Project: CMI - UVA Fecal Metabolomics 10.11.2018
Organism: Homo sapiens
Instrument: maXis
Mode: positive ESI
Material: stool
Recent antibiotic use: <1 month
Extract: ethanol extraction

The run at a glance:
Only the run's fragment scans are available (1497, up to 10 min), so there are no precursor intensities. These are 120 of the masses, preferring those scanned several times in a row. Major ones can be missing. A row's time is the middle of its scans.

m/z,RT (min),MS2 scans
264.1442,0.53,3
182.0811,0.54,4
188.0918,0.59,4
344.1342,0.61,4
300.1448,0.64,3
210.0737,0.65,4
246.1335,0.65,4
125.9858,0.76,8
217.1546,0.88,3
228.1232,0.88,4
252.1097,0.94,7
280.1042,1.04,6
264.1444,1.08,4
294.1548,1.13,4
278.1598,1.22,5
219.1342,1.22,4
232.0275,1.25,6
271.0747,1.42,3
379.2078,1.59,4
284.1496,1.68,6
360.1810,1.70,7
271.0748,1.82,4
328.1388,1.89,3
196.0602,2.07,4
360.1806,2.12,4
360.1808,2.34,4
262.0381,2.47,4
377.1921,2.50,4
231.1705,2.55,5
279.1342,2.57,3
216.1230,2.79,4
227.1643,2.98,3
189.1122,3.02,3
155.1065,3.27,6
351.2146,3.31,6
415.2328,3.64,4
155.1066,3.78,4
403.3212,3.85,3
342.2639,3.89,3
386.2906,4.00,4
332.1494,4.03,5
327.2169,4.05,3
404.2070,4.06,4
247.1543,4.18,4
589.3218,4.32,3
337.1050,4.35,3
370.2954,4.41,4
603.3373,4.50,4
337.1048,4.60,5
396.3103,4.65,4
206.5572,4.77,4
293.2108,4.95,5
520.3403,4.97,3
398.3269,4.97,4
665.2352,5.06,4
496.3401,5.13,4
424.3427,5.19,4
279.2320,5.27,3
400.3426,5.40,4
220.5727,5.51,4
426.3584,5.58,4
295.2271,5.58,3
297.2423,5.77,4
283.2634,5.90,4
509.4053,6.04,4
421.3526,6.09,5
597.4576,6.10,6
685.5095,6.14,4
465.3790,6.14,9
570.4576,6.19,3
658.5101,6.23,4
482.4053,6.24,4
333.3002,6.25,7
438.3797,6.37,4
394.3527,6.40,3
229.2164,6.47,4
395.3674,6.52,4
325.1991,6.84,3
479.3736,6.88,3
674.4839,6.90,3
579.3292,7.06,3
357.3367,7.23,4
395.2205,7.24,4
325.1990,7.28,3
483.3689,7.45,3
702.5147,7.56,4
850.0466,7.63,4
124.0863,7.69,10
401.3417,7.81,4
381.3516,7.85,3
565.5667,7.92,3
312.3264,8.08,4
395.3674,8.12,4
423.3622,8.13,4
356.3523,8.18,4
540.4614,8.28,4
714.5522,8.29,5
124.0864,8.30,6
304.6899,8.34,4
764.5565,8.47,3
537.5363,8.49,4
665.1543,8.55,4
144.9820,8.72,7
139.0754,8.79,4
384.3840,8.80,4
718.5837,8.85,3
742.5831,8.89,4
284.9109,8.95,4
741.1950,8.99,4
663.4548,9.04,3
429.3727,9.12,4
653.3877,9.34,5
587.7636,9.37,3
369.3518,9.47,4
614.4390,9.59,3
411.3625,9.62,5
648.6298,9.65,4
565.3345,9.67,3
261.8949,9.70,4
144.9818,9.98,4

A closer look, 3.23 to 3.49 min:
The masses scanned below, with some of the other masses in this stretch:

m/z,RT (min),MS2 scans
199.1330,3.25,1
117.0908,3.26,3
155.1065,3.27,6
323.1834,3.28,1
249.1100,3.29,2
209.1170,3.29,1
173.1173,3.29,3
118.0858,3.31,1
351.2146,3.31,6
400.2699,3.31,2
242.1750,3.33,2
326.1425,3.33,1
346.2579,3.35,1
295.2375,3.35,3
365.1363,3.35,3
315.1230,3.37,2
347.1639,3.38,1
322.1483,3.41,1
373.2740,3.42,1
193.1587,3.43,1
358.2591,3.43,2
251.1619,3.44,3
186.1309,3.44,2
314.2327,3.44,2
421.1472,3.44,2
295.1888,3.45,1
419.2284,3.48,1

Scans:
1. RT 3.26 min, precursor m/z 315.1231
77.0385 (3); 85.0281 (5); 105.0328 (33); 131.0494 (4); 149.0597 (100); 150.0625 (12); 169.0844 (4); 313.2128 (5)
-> [M+H]+ of C18H18O5, probably Diethylene glycol dibenzoate, O=C(OCCOCCOC(=O)c1ccccc1)c1ccccc1. Estimated probability 0.80.
Candidates for C18H18O5 [M+H]+, with the chance of each:
  Diethylene glycol dibenzoate, O=C(OCCOCCOC(=O)c1ccccc1)c1ccccc1 (0.80)
  none of these (0.20)
Fragment ions:
  m/z 85.0281 C4H5O2+
  m/z 105.0328 C7H5O+ benzoyl
  m/z 131.0494 C9H7O+
  m/z 149.0597 C9H9O2+ (*CCOC(=O)c1ccccc1)

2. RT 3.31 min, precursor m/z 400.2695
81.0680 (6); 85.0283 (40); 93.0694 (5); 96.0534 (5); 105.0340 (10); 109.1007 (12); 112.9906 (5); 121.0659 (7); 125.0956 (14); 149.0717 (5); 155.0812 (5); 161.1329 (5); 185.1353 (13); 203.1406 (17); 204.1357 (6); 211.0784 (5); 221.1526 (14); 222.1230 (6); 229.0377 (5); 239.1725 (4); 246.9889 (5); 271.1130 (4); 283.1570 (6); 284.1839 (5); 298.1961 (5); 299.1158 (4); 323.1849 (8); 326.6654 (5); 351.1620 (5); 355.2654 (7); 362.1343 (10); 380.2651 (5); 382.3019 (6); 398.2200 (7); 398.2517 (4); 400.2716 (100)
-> By mass alone: 155.0812 C7H11N2O2+, 125.0956 C8H13O+, 109.1007 C8H13+, 93.0694 C7H9+, 85.0283 C4H5O2+. Formula: undetermined. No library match.

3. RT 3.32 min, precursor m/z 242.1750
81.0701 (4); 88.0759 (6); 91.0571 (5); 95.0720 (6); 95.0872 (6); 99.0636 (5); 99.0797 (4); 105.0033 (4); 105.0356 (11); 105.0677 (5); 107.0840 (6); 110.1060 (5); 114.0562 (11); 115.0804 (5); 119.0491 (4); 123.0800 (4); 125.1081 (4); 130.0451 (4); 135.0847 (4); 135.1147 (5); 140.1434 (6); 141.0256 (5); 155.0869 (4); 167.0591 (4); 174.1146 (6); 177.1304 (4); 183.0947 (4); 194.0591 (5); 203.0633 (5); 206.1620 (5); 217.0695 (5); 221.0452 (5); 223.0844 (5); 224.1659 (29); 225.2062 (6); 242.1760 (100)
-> Ion formula probably C13H24NO3+.

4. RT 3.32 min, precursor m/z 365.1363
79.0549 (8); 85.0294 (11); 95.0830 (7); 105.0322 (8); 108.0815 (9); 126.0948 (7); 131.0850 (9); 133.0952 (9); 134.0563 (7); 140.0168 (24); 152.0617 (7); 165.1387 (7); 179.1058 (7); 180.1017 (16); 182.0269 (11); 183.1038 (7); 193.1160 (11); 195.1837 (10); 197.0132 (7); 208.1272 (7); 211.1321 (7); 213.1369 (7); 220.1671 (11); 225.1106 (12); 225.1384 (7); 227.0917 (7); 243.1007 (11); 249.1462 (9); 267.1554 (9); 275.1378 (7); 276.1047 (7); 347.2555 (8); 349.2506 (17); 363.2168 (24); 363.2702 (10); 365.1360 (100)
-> Ion formula probably C20H22NaO5+. This scan alone may not settle the call.

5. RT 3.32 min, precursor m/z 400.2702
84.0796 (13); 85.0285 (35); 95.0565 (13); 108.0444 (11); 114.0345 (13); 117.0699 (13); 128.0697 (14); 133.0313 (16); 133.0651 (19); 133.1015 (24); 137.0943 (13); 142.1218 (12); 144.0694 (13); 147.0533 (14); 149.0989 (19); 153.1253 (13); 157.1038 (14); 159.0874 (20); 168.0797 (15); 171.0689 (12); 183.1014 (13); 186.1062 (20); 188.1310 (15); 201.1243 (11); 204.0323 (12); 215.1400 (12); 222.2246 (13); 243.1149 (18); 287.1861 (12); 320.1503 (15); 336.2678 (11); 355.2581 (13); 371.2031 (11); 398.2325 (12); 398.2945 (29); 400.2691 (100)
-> Ion formula probably C21H38NO6+. This scan alone may not settle the call.

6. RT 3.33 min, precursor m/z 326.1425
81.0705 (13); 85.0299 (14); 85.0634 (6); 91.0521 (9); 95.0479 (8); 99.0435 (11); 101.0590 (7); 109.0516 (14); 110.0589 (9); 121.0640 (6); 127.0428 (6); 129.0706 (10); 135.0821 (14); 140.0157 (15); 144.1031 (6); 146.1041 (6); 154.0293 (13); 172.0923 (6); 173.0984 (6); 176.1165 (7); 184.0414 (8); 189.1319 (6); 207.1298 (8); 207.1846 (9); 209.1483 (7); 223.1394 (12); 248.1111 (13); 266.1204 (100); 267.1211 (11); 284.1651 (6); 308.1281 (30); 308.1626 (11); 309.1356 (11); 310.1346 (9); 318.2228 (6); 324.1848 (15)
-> Losses from the precursor: C2H4O2 to 266.1204. By mass alone: 99.0435 C5H7O2+. Formula candidates: C16H24NO4S+, score 0.17. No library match.

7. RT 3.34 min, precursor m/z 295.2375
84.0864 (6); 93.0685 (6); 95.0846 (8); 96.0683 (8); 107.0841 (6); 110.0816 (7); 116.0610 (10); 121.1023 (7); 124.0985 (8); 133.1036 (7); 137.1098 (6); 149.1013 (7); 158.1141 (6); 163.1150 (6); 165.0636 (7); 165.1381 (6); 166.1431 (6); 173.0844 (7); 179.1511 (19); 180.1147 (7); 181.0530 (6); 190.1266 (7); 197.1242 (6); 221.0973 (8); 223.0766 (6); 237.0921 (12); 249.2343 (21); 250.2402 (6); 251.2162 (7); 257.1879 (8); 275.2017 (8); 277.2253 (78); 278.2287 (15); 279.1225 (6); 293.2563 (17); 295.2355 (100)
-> By mass alone: 165.1381 C10H17N2+. Formula: undetermined. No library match.

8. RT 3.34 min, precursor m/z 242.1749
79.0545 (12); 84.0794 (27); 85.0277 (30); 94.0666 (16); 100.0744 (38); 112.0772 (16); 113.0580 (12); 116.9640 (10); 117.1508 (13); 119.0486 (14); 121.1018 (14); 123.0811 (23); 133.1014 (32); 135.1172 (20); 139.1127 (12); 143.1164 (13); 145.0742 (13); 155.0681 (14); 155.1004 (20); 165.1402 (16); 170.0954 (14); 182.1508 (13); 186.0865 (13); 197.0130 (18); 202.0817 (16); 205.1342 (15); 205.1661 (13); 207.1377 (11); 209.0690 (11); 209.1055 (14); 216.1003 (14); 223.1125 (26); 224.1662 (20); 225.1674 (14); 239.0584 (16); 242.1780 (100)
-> Losses from the precursor: H2O + NH3 to 207.1377. By mass alone: 135.1172 C10H15+, 79.0545 C6H7+. Formula: undetermined. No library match.

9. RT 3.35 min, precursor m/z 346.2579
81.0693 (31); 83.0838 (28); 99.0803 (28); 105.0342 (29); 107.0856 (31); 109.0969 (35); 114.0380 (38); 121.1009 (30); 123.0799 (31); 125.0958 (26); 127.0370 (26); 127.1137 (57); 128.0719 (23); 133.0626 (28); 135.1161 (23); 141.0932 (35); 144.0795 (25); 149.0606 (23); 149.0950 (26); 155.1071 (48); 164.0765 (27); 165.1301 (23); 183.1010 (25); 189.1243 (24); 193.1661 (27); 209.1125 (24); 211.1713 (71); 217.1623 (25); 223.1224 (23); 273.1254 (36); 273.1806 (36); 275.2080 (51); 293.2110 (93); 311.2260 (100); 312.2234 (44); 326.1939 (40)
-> Ion formula probably C18H36NO5+. This scan alone may not settle the call.

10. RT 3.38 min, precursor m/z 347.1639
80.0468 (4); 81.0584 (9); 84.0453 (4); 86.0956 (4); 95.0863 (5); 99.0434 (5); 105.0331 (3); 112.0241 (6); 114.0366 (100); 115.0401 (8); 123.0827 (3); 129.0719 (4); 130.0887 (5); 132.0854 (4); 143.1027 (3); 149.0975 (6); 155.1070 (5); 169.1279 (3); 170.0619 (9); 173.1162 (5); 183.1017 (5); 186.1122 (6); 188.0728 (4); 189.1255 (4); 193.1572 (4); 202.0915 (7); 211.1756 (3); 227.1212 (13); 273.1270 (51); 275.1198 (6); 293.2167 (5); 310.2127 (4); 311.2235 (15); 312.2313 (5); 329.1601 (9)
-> C15H27N2O5S+; most likely C15H26N2O5S as [M+H]+. No structure assigned. Estimated probability 0.74.
Fragment ions:
  m/z 86.0956 C5H12N+
  m/z 95.0863 C7H11+
  m/z 99.0434 C5H7O2+
  m/z 112.0241 CH6NO5+
  m/z 114.0366 C5H8NS+
  m/z 155.1070 C9H15O2+
  m/z 173.1162 C9H17O3+
  m/z 183.1017 C10H15O3+
  m/z 186.1122 C9H16NO3+
  m/z 227.1212 C11H19N2OS+
  m/z 273.1270 C12H21N2O3S+

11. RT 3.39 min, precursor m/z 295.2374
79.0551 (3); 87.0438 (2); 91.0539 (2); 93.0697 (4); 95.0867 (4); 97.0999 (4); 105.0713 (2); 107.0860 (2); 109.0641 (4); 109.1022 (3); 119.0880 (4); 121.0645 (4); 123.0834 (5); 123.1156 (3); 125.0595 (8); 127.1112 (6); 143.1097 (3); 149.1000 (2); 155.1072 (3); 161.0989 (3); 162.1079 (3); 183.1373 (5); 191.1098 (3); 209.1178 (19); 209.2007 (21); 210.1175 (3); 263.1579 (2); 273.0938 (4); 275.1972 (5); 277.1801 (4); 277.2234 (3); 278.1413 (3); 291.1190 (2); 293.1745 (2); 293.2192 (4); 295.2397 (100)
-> By mass alone: 127.1112 C8H15O+, 125.0595 C7H9O2+, 121.0645 C8H9O+, 107.0860 C8H11+, 93.0697 C7H9+, 91.0539 C7H7+, 87.0438 C4H7O2+. Formula: undetermined. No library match.

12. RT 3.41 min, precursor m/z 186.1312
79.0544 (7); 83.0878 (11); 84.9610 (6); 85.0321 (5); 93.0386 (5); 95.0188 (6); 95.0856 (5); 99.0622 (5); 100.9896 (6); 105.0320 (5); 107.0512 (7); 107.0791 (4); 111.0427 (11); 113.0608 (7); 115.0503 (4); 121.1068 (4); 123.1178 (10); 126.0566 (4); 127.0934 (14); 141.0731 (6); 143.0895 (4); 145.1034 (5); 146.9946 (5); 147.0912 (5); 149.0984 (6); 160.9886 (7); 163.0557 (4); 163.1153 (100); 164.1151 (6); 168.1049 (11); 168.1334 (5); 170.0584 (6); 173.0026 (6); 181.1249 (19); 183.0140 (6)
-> By mass alone: 95.0856 C7H11+. Formula: undetermined. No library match.

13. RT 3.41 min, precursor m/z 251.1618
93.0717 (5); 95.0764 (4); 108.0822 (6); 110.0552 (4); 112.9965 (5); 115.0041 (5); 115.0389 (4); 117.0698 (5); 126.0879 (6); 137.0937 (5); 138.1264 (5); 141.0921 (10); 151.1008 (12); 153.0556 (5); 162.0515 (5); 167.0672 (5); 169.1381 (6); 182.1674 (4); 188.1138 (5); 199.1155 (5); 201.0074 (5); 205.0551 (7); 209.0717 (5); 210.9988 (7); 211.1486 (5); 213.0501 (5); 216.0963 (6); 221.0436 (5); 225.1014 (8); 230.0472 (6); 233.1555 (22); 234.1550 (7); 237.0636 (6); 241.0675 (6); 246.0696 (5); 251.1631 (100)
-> By mass alone: 115.0389 C5H7O3+. Formula: undetermined. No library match.

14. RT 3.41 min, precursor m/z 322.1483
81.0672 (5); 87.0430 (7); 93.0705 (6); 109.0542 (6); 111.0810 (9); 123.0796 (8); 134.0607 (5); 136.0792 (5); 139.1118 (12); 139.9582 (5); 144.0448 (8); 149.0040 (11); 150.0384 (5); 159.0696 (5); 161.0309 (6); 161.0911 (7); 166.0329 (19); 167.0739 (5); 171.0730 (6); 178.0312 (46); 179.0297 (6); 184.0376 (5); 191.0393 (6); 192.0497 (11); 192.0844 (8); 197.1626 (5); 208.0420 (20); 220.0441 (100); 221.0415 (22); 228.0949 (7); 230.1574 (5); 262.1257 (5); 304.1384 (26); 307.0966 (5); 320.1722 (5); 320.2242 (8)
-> Losses from the precursor: H2O to 304.1384. By mass alone: 139.1118 C9H15O+. Formula: undetermined. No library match.

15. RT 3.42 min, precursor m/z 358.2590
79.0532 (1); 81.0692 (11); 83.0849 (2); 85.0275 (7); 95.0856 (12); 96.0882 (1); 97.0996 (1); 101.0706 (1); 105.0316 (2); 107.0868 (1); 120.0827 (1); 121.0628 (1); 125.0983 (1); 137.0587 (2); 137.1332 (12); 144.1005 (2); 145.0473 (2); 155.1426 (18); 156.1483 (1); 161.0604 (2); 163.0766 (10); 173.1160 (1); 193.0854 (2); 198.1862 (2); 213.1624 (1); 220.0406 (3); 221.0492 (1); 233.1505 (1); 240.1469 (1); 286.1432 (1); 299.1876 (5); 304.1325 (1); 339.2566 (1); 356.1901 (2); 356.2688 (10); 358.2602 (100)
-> CAR 12:1;O, C19H35NO5, [M+H]+; acylcarnitine by its class-specific fragments.
Fragment ions:
  m/z 79.0532 C6H7+
  m/z 81.0692 C6H9+
  m/z 83.0849 C6H11+
  m/z 85.0275 C4H5O2+
  m/z 95.0856 C7H11+
  m/z 137.0587 C8H9O2+
  m/z 137.1332 C10H17+
  m/z 155.1426 C10H19O+
  m/z 161.0604 C10H9O2+
  m/z 193.0854 C11H13O3+
  m/z 358.2602 C19H36NO5+ (precursor)

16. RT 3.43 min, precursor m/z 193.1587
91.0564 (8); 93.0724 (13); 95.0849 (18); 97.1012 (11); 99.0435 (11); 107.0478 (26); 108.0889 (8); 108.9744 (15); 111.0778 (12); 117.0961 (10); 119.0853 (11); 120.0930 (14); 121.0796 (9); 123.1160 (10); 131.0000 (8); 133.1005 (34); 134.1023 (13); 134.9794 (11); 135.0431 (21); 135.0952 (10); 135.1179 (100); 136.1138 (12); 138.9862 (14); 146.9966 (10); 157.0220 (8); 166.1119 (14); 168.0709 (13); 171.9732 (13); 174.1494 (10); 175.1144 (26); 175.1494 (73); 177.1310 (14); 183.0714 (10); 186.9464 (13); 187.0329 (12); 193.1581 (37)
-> Composition C13H21O+; not identified further.

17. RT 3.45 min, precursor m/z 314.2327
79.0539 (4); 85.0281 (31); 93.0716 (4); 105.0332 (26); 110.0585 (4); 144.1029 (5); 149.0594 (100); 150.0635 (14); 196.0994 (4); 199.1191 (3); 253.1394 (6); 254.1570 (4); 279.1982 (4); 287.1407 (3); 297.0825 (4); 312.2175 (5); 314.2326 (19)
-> Composition C17H32NO4+; not identified further. This scan alone may not settle the call. Estimated probability 0.97.
Fragment ions:
  m/z 79.0539 C6H7+
  m/z 85.0281 C4H5O2+
  m/z 105.0332 C7H5O+
  m/z 149.0594 C9H9O2+
  m/z 314.2326 C17H32NO4+ (precursor)

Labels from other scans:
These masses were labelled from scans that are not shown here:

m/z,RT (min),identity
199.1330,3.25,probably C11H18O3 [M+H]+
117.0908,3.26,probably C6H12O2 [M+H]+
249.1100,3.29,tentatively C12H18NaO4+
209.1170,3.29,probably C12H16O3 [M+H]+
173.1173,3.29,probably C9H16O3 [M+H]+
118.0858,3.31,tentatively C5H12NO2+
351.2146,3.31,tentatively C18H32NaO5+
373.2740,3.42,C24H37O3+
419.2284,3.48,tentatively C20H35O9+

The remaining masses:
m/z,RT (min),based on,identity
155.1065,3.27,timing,probably [M+H-H2O]+ of the molecule that gives 173.1173 (C9H16O3)
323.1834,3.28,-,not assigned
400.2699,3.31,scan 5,tentatively C21H38NO6+
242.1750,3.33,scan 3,tentatively C13H24NO3+
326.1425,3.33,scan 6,not assigned
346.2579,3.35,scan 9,tentatively C18H36NO5+
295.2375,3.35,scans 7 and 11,not assigned
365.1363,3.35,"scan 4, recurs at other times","tentatively C20H22NaO5+ (perhaps background, or a peak's tail)"
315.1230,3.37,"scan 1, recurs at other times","likely Diethylene glycol dibenzoate, C18H18O5 [M+H]+, usually a lab contaminant (perhaps background, or a peak's tail)"
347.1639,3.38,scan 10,probably C15H26N2O5S [M+H]+
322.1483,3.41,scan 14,not assigned
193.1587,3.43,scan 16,probably C13H21O+
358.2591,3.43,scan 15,"CAR 12:1;O, C19H35NO5 [M+H]+"
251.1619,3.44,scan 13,not assigned
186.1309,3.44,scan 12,not assigned
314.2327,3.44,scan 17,probably C17H32NO4+
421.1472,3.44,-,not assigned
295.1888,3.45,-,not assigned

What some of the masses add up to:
- At 3.29 min, 2 masses probably come from one molecule, C9H16O3: 173.1173 [M+H]+ and 155.1065 [M+H-H2O]+.